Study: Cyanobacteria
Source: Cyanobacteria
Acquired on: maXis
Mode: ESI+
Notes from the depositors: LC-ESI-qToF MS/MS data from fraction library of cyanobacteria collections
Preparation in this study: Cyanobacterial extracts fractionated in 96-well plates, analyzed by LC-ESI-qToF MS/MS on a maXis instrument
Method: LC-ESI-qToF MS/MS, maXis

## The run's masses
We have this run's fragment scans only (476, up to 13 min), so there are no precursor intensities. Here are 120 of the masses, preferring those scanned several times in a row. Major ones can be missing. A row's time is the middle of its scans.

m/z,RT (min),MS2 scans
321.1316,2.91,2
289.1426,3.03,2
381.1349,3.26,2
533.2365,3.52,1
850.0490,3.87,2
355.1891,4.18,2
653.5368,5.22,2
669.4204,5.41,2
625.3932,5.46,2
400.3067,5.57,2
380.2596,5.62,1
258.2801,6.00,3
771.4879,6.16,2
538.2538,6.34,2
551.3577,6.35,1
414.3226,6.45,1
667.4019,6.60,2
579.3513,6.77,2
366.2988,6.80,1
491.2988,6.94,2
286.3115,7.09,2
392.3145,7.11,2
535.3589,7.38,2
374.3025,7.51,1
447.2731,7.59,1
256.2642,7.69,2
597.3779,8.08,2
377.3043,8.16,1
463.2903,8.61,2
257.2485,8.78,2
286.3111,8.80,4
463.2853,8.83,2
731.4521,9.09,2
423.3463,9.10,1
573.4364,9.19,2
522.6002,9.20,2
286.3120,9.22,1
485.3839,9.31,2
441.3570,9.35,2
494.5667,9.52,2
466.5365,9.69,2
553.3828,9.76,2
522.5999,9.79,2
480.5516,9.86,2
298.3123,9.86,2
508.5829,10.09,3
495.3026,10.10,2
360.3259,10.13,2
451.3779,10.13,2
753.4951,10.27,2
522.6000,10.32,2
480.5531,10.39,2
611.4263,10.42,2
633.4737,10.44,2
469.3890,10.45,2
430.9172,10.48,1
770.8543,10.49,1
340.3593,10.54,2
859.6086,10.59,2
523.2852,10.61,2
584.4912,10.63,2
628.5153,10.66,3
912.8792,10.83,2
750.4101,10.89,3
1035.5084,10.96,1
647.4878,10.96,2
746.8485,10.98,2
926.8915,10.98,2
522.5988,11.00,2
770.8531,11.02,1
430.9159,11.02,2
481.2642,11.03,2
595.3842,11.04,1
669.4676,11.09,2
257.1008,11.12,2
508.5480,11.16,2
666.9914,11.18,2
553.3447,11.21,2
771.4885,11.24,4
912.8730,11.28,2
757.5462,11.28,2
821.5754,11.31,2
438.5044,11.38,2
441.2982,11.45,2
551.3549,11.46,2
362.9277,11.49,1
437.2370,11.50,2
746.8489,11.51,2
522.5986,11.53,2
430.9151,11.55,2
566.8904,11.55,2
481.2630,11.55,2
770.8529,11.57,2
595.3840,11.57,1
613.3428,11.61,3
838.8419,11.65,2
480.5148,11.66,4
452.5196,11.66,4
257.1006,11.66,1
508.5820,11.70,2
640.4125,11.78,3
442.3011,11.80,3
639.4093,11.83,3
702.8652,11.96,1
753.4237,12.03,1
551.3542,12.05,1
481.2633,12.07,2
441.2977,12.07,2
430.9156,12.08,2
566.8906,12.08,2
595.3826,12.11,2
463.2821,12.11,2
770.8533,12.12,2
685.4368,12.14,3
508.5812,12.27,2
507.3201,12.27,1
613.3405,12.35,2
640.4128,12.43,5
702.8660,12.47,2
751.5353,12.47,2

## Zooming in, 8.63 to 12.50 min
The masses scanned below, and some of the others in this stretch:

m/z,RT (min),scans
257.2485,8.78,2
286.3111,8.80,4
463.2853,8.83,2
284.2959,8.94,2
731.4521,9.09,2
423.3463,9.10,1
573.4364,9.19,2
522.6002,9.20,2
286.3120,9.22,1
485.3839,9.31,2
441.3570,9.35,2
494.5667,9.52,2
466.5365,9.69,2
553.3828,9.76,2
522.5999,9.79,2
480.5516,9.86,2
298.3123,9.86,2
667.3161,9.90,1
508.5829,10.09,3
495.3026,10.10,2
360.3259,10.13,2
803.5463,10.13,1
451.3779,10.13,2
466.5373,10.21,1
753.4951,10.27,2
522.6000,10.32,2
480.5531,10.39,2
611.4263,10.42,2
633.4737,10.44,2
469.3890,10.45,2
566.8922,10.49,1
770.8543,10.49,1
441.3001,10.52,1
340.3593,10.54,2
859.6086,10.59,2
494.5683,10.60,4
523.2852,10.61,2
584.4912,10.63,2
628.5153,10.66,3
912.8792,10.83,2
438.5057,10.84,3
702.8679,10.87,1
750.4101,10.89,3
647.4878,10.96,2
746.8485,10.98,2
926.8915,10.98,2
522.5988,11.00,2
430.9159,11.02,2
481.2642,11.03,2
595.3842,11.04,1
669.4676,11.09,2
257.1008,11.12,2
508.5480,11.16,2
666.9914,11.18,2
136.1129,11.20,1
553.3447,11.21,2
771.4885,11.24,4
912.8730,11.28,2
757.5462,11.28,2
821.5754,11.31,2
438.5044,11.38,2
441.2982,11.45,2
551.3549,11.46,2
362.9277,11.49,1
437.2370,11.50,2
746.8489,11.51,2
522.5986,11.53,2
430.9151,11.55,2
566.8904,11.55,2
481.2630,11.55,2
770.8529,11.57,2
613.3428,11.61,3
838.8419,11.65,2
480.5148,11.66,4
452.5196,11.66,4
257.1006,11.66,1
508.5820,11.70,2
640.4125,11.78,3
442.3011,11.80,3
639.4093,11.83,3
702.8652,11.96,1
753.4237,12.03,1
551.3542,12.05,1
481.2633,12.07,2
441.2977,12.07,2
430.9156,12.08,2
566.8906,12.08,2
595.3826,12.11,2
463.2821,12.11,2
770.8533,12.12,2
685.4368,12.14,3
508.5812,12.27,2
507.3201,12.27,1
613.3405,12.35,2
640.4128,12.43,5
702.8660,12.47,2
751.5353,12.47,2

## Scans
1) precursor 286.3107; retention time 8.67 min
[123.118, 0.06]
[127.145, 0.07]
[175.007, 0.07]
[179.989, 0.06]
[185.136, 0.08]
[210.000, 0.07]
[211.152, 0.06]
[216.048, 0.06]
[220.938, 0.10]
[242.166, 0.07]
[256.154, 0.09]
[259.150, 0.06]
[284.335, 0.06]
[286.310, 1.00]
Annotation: Ion formula probably C18H40NO+. This scan alone may not settle the call.

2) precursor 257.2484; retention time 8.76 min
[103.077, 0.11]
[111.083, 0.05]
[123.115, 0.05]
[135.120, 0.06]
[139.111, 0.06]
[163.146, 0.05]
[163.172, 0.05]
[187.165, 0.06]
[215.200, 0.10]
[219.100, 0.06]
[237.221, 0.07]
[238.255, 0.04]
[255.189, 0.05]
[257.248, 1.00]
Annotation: Ion formula probably C16H33O2+.

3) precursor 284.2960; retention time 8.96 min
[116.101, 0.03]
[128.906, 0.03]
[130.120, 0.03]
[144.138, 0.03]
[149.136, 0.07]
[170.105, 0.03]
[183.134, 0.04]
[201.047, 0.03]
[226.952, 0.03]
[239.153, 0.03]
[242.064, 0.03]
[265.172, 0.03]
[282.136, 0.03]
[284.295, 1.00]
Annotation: Ion formula probably C18H38NO+. This scan alone may not settle the call.

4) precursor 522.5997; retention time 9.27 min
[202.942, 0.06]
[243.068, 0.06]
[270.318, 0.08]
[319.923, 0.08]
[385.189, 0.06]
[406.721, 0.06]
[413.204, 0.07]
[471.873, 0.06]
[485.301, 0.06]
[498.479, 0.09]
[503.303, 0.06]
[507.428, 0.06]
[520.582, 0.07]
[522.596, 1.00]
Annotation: Ion formula probably C36H76N+. This scan alone may not settle the call.

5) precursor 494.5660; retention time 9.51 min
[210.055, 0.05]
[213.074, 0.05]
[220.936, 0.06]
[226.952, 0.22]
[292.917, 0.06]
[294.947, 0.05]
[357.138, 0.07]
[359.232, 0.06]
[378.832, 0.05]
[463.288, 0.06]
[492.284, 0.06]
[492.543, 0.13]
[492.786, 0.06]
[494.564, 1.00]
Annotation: Ion formula probably C34H72N+. This scan alone may not settle the call.

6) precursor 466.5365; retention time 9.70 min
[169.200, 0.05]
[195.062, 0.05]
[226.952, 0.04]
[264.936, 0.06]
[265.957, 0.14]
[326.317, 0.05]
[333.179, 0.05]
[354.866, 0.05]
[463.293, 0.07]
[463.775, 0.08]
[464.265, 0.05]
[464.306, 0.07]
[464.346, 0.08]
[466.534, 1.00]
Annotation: Ion formula probably C32H68N+. This scan alone may not settle the call.

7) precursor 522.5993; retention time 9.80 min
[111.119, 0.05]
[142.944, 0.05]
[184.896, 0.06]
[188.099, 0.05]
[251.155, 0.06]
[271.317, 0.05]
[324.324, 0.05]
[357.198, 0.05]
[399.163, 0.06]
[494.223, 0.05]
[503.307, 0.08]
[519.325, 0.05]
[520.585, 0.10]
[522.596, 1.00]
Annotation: Ion formula probably C36H76N+.

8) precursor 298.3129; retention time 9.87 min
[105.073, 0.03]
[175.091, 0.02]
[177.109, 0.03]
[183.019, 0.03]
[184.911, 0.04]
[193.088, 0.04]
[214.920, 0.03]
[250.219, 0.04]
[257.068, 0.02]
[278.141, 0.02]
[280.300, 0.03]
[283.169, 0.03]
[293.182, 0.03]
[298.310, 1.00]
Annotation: Ion formula probably C19H40NO+. This scan alone may not settle the call.

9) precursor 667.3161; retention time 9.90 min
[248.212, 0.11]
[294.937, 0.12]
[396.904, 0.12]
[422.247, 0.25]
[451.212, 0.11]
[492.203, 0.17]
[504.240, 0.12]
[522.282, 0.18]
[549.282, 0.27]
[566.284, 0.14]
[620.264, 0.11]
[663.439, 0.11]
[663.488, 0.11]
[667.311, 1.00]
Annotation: Ion formula probably C38H43N4O7+. This scan alone may not settle the call.

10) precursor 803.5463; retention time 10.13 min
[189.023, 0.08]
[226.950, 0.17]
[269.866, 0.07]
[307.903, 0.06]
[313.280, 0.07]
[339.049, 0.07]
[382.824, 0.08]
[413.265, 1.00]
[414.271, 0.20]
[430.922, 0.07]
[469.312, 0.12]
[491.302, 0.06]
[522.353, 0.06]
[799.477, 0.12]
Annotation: Ion formula C48H76NaO8+; adduct and structure open. This scan alone may not settle the call.

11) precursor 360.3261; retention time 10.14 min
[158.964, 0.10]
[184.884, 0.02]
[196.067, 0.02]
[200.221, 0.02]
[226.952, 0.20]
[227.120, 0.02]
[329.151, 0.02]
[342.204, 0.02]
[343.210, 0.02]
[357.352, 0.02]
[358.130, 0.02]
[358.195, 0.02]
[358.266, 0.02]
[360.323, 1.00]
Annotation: Ion formula probably C22H43NNaO+. Another ion of the same compound would help confirm this.

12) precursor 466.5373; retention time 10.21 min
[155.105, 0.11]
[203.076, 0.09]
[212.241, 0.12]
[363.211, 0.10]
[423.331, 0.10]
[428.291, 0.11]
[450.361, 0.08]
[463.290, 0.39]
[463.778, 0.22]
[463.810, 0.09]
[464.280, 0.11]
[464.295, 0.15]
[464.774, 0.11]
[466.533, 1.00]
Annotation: Ion formula probably C32H68N+. This scan alone may not settle the call. Much of the strong signal is not assigned to this ion.

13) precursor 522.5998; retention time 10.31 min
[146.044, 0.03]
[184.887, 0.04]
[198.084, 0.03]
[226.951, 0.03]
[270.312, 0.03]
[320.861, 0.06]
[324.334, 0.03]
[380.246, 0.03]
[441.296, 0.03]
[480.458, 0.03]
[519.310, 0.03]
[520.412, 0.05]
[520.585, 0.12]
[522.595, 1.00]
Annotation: Ion formula probably C36H76N+. This scan alone may not settle the call.

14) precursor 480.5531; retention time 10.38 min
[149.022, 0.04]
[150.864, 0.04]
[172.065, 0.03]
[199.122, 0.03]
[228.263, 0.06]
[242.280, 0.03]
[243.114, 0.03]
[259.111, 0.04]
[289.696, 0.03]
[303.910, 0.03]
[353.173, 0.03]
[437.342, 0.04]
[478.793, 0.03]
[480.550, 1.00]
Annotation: Ion formula probably C33H70N+. This scan alone may not settle the call.

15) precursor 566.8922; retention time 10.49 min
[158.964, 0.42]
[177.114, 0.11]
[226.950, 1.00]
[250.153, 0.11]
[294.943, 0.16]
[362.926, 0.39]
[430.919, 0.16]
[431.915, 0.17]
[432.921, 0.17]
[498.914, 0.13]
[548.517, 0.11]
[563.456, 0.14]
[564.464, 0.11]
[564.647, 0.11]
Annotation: Likely salt cluster ion. This scan alone may not settle the call.

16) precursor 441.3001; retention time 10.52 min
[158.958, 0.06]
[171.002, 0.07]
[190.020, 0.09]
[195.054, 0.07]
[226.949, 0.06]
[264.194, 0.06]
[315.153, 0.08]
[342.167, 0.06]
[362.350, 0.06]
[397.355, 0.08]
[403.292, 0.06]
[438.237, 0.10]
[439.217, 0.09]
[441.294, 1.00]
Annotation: Ion formula probably C26H42NaO4+. This scan alone may not settle the call.

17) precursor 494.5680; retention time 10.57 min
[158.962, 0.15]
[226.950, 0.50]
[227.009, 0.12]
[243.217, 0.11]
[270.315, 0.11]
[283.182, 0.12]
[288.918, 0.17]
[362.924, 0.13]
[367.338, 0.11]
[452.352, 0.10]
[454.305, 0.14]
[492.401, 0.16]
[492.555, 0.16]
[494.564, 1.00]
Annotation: Ion formula probably C34H72N+. This scan alone may not settle the call.

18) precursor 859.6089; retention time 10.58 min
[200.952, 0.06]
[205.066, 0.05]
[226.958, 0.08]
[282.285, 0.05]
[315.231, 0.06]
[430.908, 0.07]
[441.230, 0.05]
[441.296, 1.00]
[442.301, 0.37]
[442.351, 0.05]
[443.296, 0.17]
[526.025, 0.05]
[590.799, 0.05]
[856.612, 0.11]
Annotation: Ion formula C52H84NaO8+; adduct and structure open. This scan alone may not settle the call.
Peak assignments:
205.066 = C15H9O+

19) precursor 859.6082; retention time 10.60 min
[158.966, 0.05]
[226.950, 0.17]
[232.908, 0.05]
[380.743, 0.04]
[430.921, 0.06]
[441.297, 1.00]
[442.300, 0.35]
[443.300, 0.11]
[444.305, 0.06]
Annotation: Ion formula C52H84NaO8+; adduct and structure open. This scan alone may not settle the call.

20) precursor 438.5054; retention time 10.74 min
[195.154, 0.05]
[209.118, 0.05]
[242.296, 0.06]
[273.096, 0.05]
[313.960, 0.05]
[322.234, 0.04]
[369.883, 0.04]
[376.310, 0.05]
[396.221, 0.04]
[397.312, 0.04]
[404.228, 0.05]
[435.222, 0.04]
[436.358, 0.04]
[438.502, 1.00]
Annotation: Ion formula probably C30H64N+. This scan alone may not settle the call.

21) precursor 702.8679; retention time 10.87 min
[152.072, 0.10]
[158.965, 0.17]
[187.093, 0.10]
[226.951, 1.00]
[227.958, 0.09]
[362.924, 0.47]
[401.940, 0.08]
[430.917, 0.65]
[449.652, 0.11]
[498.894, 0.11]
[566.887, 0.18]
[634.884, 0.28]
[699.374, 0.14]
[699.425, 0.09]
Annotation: Likely salt cluster ion. This scan alone may not settle the call.

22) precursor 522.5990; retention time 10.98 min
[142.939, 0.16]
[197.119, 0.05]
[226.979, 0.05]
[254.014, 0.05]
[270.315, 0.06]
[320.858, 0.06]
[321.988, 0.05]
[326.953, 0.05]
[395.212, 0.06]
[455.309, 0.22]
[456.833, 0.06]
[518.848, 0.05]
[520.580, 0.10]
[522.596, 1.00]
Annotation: Ion formula probably C36H76N+. This scan alone may not settle the call.

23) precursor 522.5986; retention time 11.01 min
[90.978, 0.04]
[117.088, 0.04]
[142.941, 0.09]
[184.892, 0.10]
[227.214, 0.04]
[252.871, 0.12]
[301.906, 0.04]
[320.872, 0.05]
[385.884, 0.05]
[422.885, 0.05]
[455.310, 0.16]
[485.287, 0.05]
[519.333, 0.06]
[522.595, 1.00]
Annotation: Ion formula probably C36H76N+. This scan alone may not settle the call.

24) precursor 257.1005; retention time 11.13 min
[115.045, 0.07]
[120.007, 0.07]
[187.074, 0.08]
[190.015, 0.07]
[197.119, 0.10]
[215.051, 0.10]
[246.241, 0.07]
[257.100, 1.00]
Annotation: Ion formula probably C10H18NaO6+.

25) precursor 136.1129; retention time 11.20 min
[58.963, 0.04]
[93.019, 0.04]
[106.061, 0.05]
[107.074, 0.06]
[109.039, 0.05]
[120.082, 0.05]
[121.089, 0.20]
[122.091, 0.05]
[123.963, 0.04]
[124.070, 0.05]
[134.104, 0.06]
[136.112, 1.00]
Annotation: Ion formula probably C9H14N+.

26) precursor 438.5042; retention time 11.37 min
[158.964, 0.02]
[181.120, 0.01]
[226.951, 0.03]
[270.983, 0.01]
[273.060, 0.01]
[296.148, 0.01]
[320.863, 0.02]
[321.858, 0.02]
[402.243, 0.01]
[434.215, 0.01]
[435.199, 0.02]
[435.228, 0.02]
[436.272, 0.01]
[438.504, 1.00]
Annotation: Ion formula probably C30H64N+. This scan alone may not settle the call.

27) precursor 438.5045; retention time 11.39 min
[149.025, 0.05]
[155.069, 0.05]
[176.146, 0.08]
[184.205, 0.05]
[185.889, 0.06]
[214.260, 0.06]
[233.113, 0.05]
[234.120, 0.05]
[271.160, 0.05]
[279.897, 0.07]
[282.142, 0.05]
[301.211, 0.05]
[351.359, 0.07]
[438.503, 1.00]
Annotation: Ion formula probably C30H64N+. This scan alone may not settle the call.

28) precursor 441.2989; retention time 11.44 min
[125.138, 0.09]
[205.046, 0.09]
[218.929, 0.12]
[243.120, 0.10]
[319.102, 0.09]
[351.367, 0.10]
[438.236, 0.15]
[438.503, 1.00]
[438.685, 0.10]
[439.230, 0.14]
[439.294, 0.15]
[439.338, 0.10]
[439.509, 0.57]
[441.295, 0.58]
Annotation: Ion formula probably C26H42NaO4+. This scan alone may not settle the call. Much of the strong signal is not assigned to this ion.

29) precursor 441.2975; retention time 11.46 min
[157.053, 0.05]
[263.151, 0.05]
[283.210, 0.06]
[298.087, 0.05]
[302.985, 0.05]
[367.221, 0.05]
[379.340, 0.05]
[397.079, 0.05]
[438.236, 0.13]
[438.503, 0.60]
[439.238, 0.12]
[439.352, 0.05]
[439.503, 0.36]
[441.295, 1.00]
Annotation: Ion formula probably C26H42NaO4+. This scan alone may not settle the call.

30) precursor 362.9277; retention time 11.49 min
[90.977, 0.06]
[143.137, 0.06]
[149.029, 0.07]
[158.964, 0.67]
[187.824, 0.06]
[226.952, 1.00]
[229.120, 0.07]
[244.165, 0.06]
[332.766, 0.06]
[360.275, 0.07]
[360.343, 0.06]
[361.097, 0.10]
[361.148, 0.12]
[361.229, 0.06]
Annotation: Likely salt cluster ion.

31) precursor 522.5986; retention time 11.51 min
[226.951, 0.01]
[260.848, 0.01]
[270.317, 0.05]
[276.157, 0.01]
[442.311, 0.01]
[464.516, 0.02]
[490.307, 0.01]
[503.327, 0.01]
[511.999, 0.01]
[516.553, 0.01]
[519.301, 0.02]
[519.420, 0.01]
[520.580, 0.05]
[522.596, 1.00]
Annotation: Ion formula probably C36H76N+.

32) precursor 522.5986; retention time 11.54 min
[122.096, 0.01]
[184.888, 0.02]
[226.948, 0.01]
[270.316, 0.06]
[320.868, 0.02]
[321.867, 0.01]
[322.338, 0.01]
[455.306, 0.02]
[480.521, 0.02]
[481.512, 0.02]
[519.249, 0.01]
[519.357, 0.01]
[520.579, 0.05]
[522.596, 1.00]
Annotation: Ion formula probably C36H76N+.

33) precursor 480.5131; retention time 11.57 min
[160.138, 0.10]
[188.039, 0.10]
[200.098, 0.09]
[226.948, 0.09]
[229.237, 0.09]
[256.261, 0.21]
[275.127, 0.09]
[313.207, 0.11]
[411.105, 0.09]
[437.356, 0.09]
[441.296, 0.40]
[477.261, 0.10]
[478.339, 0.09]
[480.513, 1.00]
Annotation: Ion formula probably C32H66NO+. This scan alone may not settle the call.

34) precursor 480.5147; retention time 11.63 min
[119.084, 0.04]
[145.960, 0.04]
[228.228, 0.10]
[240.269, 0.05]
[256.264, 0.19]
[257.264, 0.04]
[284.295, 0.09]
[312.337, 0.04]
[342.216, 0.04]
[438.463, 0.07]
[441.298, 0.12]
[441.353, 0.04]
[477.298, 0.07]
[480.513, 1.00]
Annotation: Ion formula probably C32H66NO+.

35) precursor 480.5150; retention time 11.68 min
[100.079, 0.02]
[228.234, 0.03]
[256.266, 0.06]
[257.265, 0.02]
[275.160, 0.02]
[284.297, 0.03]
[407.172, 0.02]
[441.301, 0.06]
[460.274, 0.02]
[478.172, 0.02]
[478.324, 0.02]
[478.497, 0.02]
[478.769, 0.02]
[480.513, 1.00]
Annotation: Ion formula probably C32H66NO+. This scan alone may not settle the call.

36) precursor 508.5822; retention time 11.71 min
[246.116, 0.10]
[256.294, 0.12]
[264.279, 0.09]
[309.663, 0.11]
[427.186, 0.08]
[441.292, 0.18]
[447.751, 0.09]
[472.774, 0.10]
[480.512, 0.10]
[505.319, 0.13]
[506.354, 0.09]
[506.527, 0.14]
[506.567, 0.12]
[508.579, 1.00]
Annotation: Ion formula probably C35H74N+. This scan alone may not settle the call.

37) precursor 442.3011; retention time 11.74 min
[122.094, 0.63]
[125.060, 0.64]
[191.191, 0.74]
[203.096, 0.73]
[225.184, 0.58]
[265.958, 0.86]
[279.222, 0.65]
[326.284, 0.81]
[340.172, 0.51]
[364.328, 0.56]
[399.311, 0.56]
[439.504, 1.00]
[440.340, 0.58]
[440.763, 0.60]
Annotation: Ion formula probably C26H42NaO4+. The selected precursor is its M+1 isotope peak.

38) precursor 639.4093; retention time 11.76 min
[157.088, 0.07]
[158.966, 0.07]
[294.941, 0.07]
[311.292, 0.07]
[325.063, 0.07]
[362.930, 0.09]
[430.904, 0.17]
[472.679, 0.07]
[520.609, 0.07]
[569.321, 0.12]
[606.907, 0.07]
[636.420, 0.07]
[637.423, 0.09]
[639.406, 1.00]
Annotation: Ion formula probably C33H60NaO10+. This scan alone may not settle the call.

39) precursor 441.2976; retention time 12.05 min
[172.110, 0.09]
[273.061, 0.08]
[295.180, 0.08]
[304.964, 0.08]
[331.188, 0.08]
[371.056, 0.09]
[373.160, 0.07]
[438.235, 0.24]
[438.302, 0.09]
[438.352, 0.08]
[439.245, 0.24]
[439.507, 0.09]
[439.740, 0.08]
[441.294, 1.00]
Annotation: Ion formula probably C26H42NaO4+. This scan alone may not settle the call.

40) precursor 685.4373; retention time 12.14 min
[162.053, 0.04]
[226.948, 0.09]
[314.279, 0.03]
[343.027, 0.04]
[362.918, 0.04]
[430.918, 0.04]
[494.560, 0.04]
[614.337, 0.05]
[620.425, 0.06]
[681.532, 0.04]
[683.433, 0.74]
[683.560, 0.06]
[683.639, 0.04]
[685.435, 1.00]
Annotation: Ion formula C42H63NaO4P+; adduct and structure open. Another ion of the same compound would help confirm this.

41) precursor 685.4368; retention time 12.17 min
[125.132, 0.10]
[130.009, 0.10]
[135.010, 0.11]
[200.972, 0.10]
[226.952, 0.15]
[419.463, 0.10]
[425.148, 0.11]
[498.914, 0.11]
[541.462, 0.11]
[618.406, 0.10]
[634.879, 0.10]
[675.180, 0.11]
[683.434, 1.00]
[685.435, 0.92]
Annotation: Ion formula C42H63NaO4P+; adduct and structure open. Another ion of the same compound would help confirm this.

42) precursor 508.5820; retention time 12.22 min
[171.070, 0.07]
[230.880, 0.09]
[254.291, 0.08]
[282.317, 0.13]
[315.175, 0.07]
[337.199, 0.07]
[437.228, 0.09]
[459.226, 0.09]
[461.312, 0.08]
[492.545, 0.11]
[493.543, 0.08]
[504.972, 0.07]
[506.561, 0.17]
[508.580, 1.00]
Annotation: Ion formula probably C35H74N+.

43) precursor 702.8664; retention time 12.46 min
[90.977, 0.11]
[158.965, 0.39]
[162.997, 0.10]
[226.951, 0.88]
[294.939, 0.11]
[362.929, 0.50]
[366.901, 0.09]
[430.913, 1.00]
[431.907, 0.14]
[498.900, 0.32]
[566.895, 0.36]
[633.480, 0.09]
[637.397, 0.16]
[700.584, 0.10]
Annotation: Likely salt cluster ion.

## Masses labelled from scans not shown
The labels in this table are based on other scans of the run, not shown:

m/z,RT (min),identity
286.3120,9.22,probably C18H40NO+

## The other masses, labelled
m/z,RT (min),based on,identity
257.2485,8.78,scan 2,tentatively C16H33O2+
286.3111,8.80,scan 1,tentatively C18H40NO+
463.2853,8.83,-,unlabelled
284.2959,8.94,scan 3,tentatively C18H38NO+
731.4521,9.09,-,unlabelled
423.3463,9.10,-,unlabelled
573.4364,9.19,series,"probably an ethoxylated polymer, in a series with steps of C2H4O"
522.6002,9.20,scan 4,tentatively C36H76N+
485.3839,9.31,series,"probably an ethoxylated polymer, in a series with steps of C2H4O"
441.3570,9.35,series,"probably an ethoxylated polymer, in a series with steps of C2H4O"
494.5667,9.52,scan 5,tentatively C34H72N+
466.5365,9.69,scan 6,tentatively C32H68N+
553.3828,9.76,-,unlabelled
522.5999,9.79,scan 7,tentatively C36H76N+
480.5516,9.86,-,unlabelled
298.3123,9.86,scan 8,tentatively C19H40NO+
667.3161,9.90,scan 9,tentatively C38H43N4O7+
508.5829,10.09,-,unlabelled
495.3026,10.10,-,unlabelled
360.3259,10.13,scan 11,tentatively C22H43NNaO+
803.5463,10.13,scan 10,probably C48H76NaO8+
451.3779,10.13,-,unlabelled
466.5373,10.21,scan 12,tentatively C32H68N+ (the spectrum may be mixed)
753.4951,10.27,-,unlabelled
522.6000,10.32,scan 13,tentatively C36H76N+
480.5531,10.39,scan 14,tentatively C33H70N+
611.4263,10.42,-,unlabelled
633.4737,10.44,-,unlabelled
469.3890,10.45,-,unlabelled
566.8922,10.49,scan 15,probably a salt cluster ion
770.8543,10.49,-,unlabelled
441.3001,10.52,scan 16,tentatively C26H42NaO4+
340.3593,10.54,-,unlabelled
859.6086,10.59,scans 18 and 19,probably C52H84NaO8+
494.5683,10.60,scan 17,tentatively C34H72N+
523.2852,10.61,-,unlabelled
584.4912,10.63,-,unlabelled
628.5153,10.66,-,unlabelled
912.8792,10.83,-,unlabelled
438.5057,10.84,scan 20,tentatively C30H64N+
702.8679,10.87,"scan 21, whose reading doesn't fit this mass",unlabelled
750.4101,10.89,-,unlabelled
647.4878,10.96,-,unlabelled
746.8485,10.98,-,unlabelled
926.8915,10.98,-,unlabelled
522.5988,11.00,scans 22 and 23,tentatively C36H76N+
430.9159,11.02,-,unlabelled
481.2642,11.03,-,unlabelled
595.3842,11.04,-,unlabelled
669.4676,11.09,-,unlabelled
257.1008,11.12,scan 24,tentatively C10H18NaO6+
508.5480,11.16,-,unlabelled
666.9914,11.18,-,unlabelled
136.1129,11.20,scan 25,tentatively C9H14N+
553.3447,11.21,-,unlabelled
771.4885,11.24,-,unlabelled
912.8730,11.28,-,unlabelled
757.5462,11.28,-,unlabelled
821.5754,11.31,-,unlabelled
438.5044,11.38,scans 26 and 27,tentatively C30H64N+
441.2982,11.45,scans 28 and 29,tentatively C26H42NaO4+ (the spectrum may be mixed)
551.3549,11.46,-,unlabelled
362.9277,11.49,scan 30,probably a salt cluster ion
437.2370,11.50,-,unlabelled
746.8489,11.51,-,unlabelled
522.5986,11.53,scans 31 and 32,tentatively C36H76N+
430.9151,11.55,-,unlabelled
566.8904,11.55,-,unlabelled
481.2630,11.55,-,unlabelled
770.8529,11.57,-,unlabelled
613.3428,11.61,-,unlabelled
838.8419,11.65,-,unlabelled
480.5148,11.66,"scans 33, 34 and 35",tentatively C32H66NO+
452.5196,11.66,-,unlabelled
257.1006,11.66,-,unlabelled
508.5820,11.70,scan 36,tentatively C35H74N+
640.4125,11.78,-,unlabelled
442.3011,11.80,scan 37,perhaps an isotope peak of C26H42NaO4+
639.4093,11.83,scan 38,tentatively C33H60NaO10+
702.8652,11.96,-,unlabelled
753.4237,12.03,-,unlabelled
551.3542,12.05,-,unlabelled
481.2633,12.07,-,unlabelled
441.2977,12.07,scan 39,tentatively C26H42NaO4+
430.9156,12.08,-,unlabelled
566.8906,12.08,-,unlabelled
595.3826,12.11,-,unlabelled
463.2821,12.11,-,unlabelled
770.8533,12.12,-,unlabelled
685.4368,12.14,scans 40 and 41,probably C42H63NaO4P+
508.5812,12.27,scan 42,tentatively C35H74N+
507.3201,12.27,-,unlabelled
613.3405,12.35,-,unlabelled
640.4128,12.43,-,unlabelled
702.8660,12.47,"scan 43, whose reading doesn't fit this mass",unlabelled
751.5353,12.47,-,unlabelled